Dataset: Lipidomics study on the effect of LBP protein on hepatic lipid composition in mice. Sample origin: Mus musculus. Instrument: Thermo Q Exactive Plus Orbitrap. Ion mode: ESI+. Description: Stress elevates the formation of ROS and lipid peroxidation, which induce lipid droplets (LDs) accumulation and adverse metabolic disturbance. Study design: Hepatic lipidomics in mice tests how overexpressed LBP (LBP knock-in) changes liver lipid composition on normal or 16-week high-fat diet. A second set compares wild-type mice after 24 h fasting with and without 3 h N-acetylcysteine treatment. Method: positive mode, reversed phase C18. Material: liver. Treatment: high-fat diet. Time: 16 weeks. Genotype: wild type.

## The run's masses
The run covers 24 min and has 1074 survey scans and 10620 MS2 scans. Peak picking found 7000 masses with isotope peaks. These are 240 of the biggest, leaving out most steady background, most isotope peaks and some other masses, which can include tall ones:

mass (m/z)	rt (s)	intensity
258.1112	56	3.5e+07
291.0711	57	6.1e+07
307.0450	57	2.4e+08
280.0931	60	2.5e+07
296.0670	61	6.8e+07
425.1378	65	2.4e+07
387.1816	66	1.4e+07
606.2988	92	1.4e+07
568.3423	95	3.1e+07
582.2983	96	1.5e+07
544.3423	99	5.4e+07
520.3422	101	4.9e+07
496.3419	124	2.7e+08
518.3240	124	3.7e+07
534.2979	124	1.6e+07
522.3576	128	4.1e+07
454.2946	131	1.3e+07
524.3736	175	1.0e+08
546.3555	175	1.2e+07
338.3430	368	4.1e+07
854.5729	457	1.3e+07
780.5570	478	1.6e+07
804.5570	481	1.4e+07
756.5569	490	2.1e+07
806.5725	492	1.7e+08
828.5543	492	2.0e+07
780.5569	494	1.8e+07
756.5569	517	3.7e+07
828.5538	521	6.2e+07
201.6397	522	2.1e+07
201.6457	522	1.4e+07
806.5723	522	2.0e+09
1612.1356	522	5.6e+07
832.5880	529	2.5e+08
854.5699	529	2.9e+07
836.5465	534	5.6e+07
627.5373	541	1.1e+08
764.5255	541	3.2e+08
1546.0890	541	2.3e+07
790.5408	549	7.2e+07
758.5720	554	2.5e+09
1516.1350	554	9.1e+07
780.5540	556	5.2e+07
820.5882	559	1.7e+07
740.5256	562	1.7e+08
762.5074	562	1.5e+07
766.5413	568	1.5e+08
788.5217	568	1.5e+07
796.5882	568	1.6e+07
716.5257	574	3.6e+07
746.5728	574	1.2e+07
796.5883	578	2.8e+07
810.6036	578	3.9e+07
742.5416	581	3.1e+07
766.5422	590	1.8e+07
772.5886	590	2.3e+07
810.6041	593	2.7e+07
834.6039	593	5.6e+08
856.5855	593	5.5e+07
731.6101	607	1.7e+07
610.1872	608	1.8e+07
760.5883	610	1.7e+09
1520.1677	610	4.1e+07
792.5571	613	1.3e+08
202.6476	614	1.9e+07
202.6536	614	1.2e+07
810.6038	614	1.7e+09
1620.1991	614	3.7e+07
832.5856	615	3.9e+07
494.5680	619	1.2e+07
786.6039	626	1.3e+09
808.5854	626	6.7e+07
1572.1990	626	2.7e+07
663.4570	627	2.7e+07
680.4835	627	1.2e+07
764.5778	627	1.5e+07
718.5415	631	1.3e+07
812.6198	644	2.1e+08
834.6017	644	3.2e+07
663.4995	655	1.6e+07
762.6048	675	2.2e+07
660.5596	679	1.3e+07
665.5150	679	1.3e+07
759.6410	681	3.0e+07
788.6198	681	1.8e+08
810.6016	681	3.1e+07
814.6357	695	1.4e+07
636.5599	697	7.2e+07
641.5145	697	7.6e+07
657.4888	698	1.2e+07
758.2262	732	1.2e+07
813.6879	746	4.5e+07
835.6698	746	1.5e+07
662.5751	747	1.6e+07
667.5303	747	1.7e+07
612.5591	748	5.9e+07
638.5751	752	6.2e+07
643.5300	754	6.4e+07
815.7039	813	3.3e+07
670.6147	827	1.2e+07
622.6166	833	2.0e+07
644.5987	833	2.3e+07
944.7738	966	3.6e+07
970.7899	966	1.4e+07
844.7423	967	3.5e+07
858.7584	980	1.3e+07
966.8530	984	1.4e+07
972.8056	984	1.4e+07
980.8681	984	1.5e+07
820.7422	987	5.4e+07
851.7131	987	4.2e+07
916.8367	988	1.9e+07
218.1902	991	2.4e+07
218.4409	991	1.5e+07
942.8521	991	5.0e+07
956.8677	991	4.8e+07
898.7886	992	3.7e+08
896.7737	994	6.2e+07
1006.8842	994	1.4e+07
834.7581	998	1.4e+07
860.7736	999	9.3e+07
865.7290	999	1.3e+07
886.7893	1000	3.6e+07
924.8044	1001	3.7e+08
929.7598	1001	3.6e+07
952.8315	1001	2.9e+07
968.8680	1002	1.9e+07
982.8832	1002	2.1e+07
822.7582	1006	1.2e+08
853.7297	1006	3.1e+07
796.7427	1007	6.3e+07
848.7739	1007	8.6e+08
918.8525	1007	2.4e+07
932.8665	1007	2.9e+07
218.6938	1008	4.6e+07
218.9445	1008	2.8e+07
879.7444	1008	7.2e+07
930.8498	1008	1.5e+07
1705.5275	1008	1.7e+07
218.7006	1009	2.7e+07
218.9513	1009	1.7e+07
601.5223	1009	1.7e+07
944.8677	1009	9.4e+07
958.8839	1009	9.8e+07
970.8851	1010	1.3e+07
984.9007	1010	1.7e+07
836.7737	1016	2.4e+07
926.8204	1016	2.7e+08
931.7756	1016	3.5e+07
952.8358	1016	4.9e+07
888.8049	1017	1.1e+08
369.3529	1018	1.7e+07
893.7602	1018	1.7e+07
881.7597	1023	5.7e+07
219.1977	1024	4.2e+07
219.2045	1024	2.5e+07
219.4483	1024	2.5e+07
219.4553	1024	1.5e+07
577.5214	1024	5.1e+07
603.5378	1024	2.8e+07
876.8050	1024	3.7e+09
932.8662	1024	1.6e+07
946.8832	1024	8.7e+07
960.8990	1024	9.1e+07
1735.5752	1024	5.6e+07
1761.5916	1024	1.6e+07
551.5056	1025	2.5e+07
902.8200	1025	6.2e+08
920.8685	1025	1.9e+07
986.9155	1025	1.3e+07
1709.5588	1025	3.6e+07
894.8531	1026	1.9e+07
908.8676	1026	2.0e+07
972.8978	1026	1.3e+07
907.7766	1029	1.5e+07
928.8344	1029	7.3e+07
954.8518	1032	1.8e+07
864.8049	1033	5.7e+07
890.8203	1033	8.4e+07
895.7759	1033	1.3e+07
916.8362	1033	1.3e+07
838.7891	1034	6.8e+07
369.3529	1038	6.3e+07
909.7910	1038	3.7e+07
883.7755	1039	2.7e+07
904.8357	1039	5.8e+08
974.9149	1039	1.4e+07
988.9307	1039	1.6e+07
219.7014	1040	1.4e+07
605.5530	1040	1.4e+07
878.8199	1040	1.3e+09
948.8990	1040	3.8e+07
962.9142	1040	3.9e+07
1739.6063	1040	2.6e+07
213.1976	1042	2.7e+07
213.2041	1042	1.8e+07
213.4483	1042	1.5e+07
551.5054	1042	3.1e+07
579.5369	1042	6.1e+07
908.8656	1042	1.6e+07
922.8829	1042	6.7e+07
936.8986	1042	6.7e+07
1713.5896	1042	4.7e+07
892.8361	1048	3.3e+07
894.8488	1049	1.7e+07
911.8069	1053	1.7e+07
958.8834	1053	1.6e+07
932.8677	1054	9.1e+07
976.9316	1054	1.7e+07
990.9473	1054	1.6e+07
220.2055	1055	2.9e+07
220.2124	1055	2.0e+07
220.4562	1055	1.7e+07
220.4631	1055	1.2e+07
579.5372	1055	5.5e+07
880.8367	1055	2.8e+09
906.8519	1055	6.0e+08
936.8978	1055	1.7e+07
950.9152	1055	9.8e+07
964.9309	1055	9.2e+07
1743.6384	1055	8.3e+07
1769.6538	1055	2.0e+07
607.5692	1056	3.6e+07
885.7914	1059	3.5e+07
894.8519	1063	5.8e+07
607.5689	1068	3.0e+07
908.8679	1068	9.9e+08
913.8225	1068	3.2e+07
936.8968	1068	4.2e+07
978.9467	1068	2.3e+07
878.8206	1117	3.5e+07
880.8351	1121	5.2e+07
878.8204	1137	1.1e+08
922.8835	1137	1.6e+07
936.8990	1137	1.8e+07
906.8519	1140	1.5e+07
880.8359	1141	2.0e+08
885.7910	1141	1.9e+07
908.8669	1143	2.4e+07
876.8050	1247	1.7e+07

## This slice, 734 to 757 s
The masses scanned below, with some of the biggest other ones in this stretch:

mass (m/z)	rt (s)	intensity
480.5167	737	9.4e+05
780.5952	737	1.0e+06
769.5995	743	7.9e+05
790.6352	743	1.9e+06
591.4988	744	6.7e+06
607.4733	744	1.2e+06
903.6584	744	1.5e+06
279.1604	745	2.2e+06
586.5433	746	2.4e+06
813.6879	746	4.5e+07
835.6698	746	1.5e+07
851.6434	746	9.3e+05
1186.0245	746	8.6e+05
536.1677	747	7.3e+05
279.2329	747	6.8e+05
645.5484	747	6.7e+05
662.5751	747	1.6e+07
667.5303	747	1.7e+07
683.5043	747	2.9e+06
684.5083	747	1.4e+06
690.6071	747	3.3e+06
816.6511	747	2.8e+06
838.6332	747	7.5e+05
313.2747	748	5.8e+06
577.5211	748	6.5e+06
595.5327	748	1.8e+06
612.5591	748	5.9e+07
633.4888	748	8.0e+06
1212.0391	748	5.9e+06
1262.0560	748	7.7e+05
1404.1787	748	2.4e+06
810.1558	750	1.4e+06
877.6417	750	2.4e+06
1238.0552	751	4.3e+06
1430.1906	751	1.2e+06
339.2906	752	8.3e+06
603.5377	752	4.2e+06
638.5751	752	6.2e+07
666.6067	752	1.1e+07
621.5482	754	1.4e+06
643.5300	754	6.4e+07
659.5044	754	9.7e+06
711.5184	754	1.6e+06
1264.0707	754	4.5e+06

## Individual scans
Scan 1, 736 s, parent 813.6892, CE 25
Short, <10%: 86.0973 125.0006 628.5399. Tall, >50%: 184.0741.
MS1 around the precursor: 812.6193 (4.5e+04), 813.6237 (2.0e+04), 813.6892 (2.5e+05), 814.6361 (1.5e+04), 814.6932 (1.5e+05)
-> Fragments are those of a sphingomyelin. Mass fits SM 42:2;O2, C47H93N2O6P, as [M+H]+. Sum composition; the individual chains are not resolved.
Annotated peaks:
  86.0973 = C5H12N+
  184.0741 = C5H15NO4P+

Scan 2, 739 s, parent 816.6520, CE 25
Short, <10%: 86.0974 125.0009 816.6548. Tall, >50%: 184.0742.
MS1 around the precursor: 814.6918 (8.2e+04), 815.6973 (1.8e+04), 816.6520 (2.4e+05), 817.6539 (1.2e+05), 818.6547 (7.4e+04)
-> Likely formula C46H90NO8P ([M+H]+, ion C46H91NO8P+). Confidence 0.99.
Annotated peaks:
  86.0974 = C5H12N+
  184.0742 = C5H15NO4P+
  816.6548 = C46H91NO8P+ precursor

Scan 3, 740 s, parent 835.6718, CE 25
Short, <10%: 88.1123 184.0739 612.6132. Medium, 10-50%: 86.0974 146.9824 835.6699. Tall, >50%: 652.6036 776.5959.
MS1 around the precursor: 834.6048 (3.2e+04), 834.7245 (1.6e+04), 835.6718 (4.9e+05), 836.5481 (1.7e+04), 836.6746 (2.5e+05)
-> Elutes with scan 1, and the two masses fit one molecule, C47H93N2O6P, as [M+H]+ there and [M+Na]+ here. [M+Na]+ of SM 42:2;O2, C47H93N2O6P. Confidence 0.96.
Annotated peaks:
  86.0974 = C5H12N+
  146.9824 = C2H5NaO4P+
  652.6036 = C42H79NNaO2+ loss of C5H14NO4P
  835.6699 = C47H93N2NaO6P+ precursor

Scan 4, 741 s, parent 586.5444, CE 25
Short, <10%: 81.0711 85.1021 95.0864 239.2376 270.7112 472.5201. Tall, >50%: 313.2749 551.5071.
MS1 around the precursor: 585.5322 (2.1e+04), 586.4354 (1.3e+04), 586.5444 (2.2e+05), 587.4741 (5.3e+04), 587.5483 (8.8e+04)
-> The fragments point to diacylglycerol: DG 16:0_16:0, C35H68O5, [M+NH4]+.
Annotated peaks:
  81.0711 = C6H9+
  85.1021 = C6H13+
  95.0864 = C7H11+
  551.5071 = C35H67O4+ loss of H2O + NH3

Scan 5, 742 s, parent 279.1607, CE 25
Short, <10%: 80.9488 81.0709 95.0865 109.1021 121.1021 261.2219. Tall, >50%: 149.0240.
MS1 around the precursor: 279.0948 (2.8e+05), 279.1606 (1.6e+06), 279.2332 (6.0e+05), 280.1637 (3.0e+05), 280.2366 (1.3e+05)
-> Likely formula C16H22O4 ([M+H]+, ion C16H23O4+). Confidence 0.96. Class: Benzene and substituted derivatives.
Annotated peaks:
  149.0240 = C8H5O3+ loss of C8H18O

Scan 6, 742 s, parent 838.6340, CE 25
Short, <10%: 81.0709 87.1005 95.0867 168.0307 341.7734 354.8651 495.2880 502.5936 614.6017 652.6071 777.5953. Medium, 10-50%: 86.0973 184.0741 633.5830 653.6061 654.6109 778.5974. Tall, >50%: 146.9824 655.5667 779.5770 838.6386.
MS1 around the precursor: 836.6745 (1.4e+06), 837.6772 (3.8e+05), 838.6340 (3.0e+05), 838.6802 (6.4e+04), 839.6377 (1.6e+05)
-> Appears at about the same time as scan 2, and together they fit one molecule, C46H90NO8P, as [M+H]+ there and [M+Na]+ here. [M+Na]+ of PC 38:1, C46H90NO8P. Another ion of the same compound would help confirm this. Confidence 0.92.
Annotated peaks:
  86.0973 = C5H12N+
  146.9824 = C2H5NaO4P+
  495.2880 = C25H45NaO6P+
  633.5830 = C39H78NaO4+
  653.6061 = C41H82O3P+ loss of C5H8NNaO5
  655.5667 = C41H76NaO4+ loss of C5H14NO4P
  838.6386 = C46H90NNaO8P+ precursor

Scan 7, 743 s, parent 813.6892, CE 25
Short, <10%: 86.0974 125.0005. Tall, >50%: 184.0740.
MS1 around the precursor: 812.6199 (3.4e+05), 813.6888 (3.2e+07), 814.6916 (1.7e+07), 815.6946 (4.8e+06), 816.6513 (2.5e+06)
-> [M+H]+ of SM 42:2;O2, C47H93N2O6P. Confidence 0.98.
Annotated peaks:
  86.0974 = C5H12N+
  184.0740 = C5H15NO4P+

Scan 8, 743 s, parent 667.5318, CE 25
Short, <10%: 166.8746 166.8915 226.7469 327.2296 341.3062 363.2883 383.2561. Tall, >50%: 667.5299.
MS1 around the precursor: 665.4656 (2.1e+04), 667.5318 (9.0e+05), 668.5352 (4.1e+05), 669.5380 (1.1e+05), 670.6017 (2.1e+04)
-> Tentative composition C41H72NaO5+. Another ion of the same compound would help confirm this.

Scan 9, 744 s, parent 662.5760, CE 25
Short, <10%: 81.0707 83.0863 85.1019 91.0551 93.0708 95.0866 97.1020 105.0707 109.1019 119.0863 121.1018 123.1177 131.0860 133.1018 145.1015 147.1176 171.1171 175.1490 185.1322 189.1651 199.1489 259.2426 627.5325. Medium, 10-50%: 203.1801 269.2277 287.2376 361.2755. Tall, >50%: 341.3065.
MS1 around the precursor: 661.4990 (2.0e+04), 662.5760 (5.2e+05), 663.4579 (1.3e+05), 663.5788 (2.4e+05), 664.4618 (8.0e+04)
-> Comes out with scan 8, and together they fit one molecule, C41H72O5, as [M+Na]+ there and [M+NH4]+ here. DG 18:0_20:4, C41H72O5, [M+NH4]+ (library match). Chain lengths come from the fragments; sn-positions and double-bond positions are open.
Annotated peaks:
  91.0551 = C7H7+
  93.0708 = C7H9+
  95.0866 = C7H11+
  97.1020 = C7H13+
  105.0707 = C8H9+
  109.1019 = C8H13+
  119.0863 = C9H11+
  121.1018 = C9H13+
  123.1177 = C9H15+
  131.0860 = C10H11+
  133.1018 = C10H13+
  145.1015 = C11H13+
  147.1176 = C11H15+
  175.1490 = C13H19+
  189.1651 = C14H21+
  199.1489 = C15H19+
  269.2277 = C20H29+
  361.2755 = C23H37O3+

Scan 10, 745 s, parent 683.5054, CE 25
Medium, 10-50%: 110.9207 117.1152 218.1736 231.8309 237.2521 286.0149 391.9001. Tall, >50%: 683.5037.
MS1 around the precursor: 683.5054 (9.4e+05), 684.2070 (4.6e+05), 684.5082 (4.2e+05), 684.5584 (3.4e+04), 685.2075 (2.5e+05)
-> Comes out with scan 9, and the two masses fit one molecule, C41H72O5, as [M+NH4]+ there and [M+K]+ here. The ion is then C41H72KO5+.

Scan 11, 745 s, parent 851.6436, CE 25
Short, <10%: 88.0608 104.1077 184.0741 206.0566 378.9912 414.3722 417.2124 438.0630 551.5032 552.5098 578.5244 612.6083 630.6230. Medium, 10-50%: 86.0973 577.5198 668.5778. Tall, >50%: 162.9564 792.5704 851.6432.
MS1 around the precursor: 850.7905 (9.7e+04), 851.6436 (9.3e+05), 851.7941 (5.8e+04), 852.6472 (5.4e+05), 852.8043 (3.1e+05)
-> Appears at about the same time as scan 1, and the two masses fit one molecule, C47H93N2O6P, as [M+H]+ there and [M+K]+ here. [M+K]+ of SM 42:2;O2, C47H93N2O6P. Another ion of the same compound would help confirm this. Confidence 0.93.
Annotated peaks:
  86.0973 = C5H12N+
  162.9564 = C2H5KO4P+
  792.5704 = C44H84KNO6P+ loss of C3H9N
  851.6432 = C47H93KN2O6P+ precursor

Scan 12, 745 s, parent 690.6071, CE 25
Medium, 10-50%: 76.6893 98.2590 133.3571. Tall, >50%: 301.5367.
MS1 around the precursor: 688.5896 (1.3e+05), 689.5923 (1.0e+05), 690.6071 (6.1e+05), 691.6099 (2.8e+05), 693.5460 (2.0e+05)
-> Tentative composition C43H80NO5+. A better scan would help confirm this. Much of the strong signal is not assigned to this ion.

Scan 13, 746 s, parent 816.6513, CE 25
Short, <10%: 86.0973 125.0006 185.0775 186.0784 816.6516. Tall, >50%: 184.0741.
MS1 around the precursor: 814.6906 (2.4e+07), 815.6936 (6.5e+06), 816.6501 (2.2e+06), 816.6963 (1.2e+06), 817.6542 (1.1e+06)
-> Comes out with scan 6, and together they fit one molecule, C46H90NO8P, as [M+Na]+ there and [M+H]+ here. PC 38:1, C46H90NO8P, [M+H]+; phosphatidylcholine by its class-specific fragments.
Annotated peaks:
  86.0973 = C5H12N+
  184.0741 = C5H15NO4P+
  816.6516 = C46H91NO8P+ precursor

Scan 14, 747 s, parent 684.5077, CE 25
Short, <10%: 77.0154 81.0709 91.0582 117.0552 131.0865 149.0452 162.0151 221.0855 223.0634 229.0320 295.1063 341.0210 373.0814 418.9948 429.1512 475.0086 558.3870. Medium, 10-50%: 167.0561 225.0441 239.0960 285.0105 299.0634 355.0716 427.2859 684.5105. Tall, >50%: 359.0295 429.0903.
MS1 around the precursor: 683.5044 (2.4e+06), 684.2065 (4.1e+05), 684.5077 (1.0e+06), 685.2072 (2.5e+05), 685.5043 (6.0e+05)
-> Likely siloxane background ion. Confidence 0.95.

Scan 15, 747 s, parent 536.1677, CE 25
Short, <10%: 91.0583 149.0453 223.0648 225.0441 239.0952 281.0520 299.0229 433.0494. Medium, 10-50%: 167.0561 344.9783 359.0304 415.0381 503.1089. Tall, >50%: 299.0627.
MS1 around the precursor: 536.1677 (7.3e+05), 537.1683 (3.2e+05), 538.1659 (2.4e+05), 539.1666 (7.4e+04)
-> Likely siloxane background ion. Confidence 0.95.

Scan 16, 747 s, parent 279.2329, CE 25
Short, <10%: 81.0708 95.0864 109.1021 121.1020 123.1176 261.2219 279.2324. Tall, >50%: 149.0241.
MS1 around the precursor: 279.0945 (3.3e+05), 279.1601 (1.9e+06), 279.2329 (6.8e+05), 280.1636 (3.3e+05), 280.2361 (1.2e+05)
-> The ion is C18H31O2+. Possibly formed in the source. Much of the strong signal is not assigned to this ion. The spectrum may be mixed.

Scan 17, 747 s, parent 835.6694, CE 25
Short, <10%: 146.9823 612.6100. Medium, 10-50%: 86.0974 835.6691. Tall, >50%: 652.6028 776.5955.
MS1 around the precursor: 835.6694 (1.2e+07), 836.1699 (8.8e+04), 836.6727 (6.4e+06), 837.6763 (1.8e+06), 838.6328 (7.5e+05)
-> Comes out with scan 1, and together they fit one molecule, C47H93N2O6P, as [M+H]+ there and [M+Na]+ here. That would make the ion C47H93N2NaO6P+.

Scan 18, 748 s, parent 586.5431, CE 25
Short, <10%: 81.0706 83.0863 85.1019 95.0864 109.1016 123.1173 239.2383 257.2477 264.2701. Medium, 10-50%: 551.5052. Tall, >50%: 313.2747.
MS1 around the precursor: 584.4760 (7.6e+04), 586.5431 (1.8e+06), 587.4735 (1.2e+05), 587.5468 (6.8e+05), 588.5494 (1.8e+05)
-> DG 16:0_16:0, C35H68O5, [M+NH4]+; diacylglycerol by its class-specific fragments.
Annotated peaks:
  239.2383 = C16H31O+
  264.2701 = C18H34N+

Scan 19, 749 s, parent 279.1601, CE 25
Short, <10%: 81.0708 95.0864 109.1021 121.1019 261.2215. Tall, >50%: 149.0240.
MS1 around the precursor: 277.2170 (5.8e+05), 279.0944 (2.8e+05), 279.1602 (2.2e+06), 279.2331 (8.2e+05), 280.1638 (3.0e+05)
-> Likely formula C16H22O4 ([M+H]+, ion C16H23O4+). Confidence 0.99. Class: Benzene and substituted derivatives.
Annotated peaks:
  95.0864 = C7H11+ loss of C9H12O4
  149.0240 = C8H5O3+ loss of C8H18O

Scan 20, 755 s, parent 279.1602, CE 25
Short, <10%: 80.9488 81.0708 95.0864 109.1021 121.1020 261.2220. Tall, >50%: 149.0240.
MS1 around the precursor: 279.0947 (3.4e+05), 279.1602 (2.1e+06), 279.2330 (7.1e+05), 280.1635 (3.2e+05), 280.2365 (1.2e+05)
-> Likely formula C16H22O4 ([M+H]+, ion C16H23O4+). Confidence 0.98. Class: Benzene and substituted derivatives.
Annotated peaks:
  149.0240 = C8H5O3+ loss of C8H18O

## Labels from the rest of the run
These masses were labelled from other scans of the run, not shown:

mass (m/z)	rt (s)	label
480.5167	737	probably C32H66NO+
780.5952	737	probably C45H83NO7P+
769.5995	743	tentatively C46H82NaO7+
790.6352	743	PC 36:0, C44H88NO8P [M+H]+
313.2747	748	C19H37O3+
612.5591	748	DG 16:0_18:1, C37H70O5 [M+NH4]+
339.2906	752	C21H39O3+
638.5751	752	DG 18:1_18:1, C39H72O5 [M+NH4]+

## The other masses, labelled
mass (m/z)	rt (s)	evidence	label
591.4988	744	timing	probably [M+Na]+ of the molecule that gives 586.5433 (DG 16:0_16:0)
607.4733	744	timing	probably [M+K]+ of the molecule that gives 586.5433 (DG 16:0_16:0)
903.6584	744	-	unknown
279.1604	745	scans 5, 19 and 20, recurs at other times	probably C16H22O4 [M+H]+ (perhaps background, or a peak's tail)
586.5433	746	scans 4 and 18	DG 16:0_16:0, C35H68O5 [M+NH4]+
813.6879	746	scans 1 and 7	SM 42:2;O2, C47H93N2O6P [M+H]+
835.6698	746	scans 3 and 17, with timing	probably [M+Na]+ of the molecule that gives 813.6879 (SM 42:2;O2)
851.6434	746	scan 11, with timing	probably [M+K]+ of the molecule that gives 813.6879 (SM 42:2;O2)
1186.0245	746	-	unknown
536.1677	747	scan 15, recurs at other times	probably a siloxane background ion (perhaps background, or a peak's tail)
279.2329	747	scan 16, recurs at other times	probably C18H31O2+ (the spectrum may be mixed) (perhaps background, or a peak's tail)
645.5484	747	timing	probably [M+H]+ of the molecule that gives 662.5751 (putatively DG 18:0_20:4)
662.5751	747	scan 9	putatively DG 18:0_20:4, C41H72O5 [M+NH4]+
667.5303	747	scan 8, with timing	probably [M+Na]+ of the molecule that gives 662.5751 (putatively DG 18:0_20:4)
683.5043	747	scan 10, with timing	probably [M+K]+ of the molecule that gives 662.5751 (putatively DG 18:0_20:4)
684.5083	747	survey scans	probably an isotope peak of 683.5043
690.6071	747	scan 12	tentatively C43H80NO5+ (the spectrum may be mixed)
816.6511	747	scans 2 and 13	PC 38:1, C46H90NO8P [M+H]+
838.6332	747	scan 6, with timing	probably [M+Na]+ of the molecule that gives 816.6511 (PC 38:1)
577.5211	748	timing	probably [M+H-H2O]+ of the molecule that gives 612.5591 (DG 16:0_18:1)
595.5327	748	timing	probably [M+H]+ of the molecule that gives 612.5591 (DG 16:0_18:1)
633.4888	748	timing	probably [M+K]+ of the molecule that gives 612.5591 (DG 16:0_18:1)
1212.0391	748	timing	probably [2M+Na]+ of the molecule that gives 612.5591 (DG 16:0_18:1)
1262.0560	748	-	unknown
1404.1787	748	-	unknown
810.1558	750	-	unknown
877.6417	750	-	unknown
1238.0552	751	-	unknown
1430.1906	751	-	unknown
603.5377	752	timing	probably [M+H-H2O]+ of the molecule that gives 638.5751 (DG 18:1_18:1)
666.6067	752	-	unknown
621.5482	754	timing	probably [M+H]+ of the molecule that gives 638.5751 (DG 18:1_18:1)
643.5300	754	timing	probably [M+Na]+ of the molecule that gives 638.5751 (DG 18:1_18:1)
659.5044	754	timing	probably [M+K]+ of the molecule that gives 638.5751 (DG 18:1_18:1)
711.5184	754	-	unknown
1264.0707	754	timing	probably [2M+Na]+ of the molecule that gives 638.5751 (DG 18:1_18:1)

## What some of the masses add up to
- At 746 s, 3 masses probably come from one molecule, SM 42:2;O2 (C47H93N2O6P): 813.6879 [M+H]+, 835.6698 [M+Na]+ and 851.6434 [M+K]+.
- At 746 s, 3 masses probably come from one molecule, DG 16:0_16:0 (C35H68O5): 586.5433 [M+NH4]+, 591.4988 [M+Na]+ and 607.4733 [M+K]+.
- At 747 s, 4 masses probably come from one molecule, putatively DG 18:0_20:4 (C41H72O5): 662.5751 [M+NH4]+, 645.5484 [M+H]+, 667.5303 [M+Na]+ and 683.5043 [M+K]+.
- At 747 s, 2 masses probably come from one molecule, PC 38:1 (C46H90NO8P): 816.6511 [M+H]+ and 838.6332 [M+Na]+.
- At 748 s, 5 masses probably come from one molecule, DG 16:0_18:1 (C37H70O5): 612.5591 [M+NH4]+, 595.5327 [M+H]+, 633.4888 [M+K]+, 577.5211 [M+H-H2O]+ and 1212.0391 [2M+Na]+.
- At 752 s, 6 masses probably come from one molecule, DG 18:1_18:1 (C39H72O5): 638.5751 [M+NH4]+, 621.5482 [M+H]+, 643.5300 [M+Na]+, 659.5044 [M+K]+, 603.5377 [M+H-H2O]+ and 1264.0707 [2M+Na]+.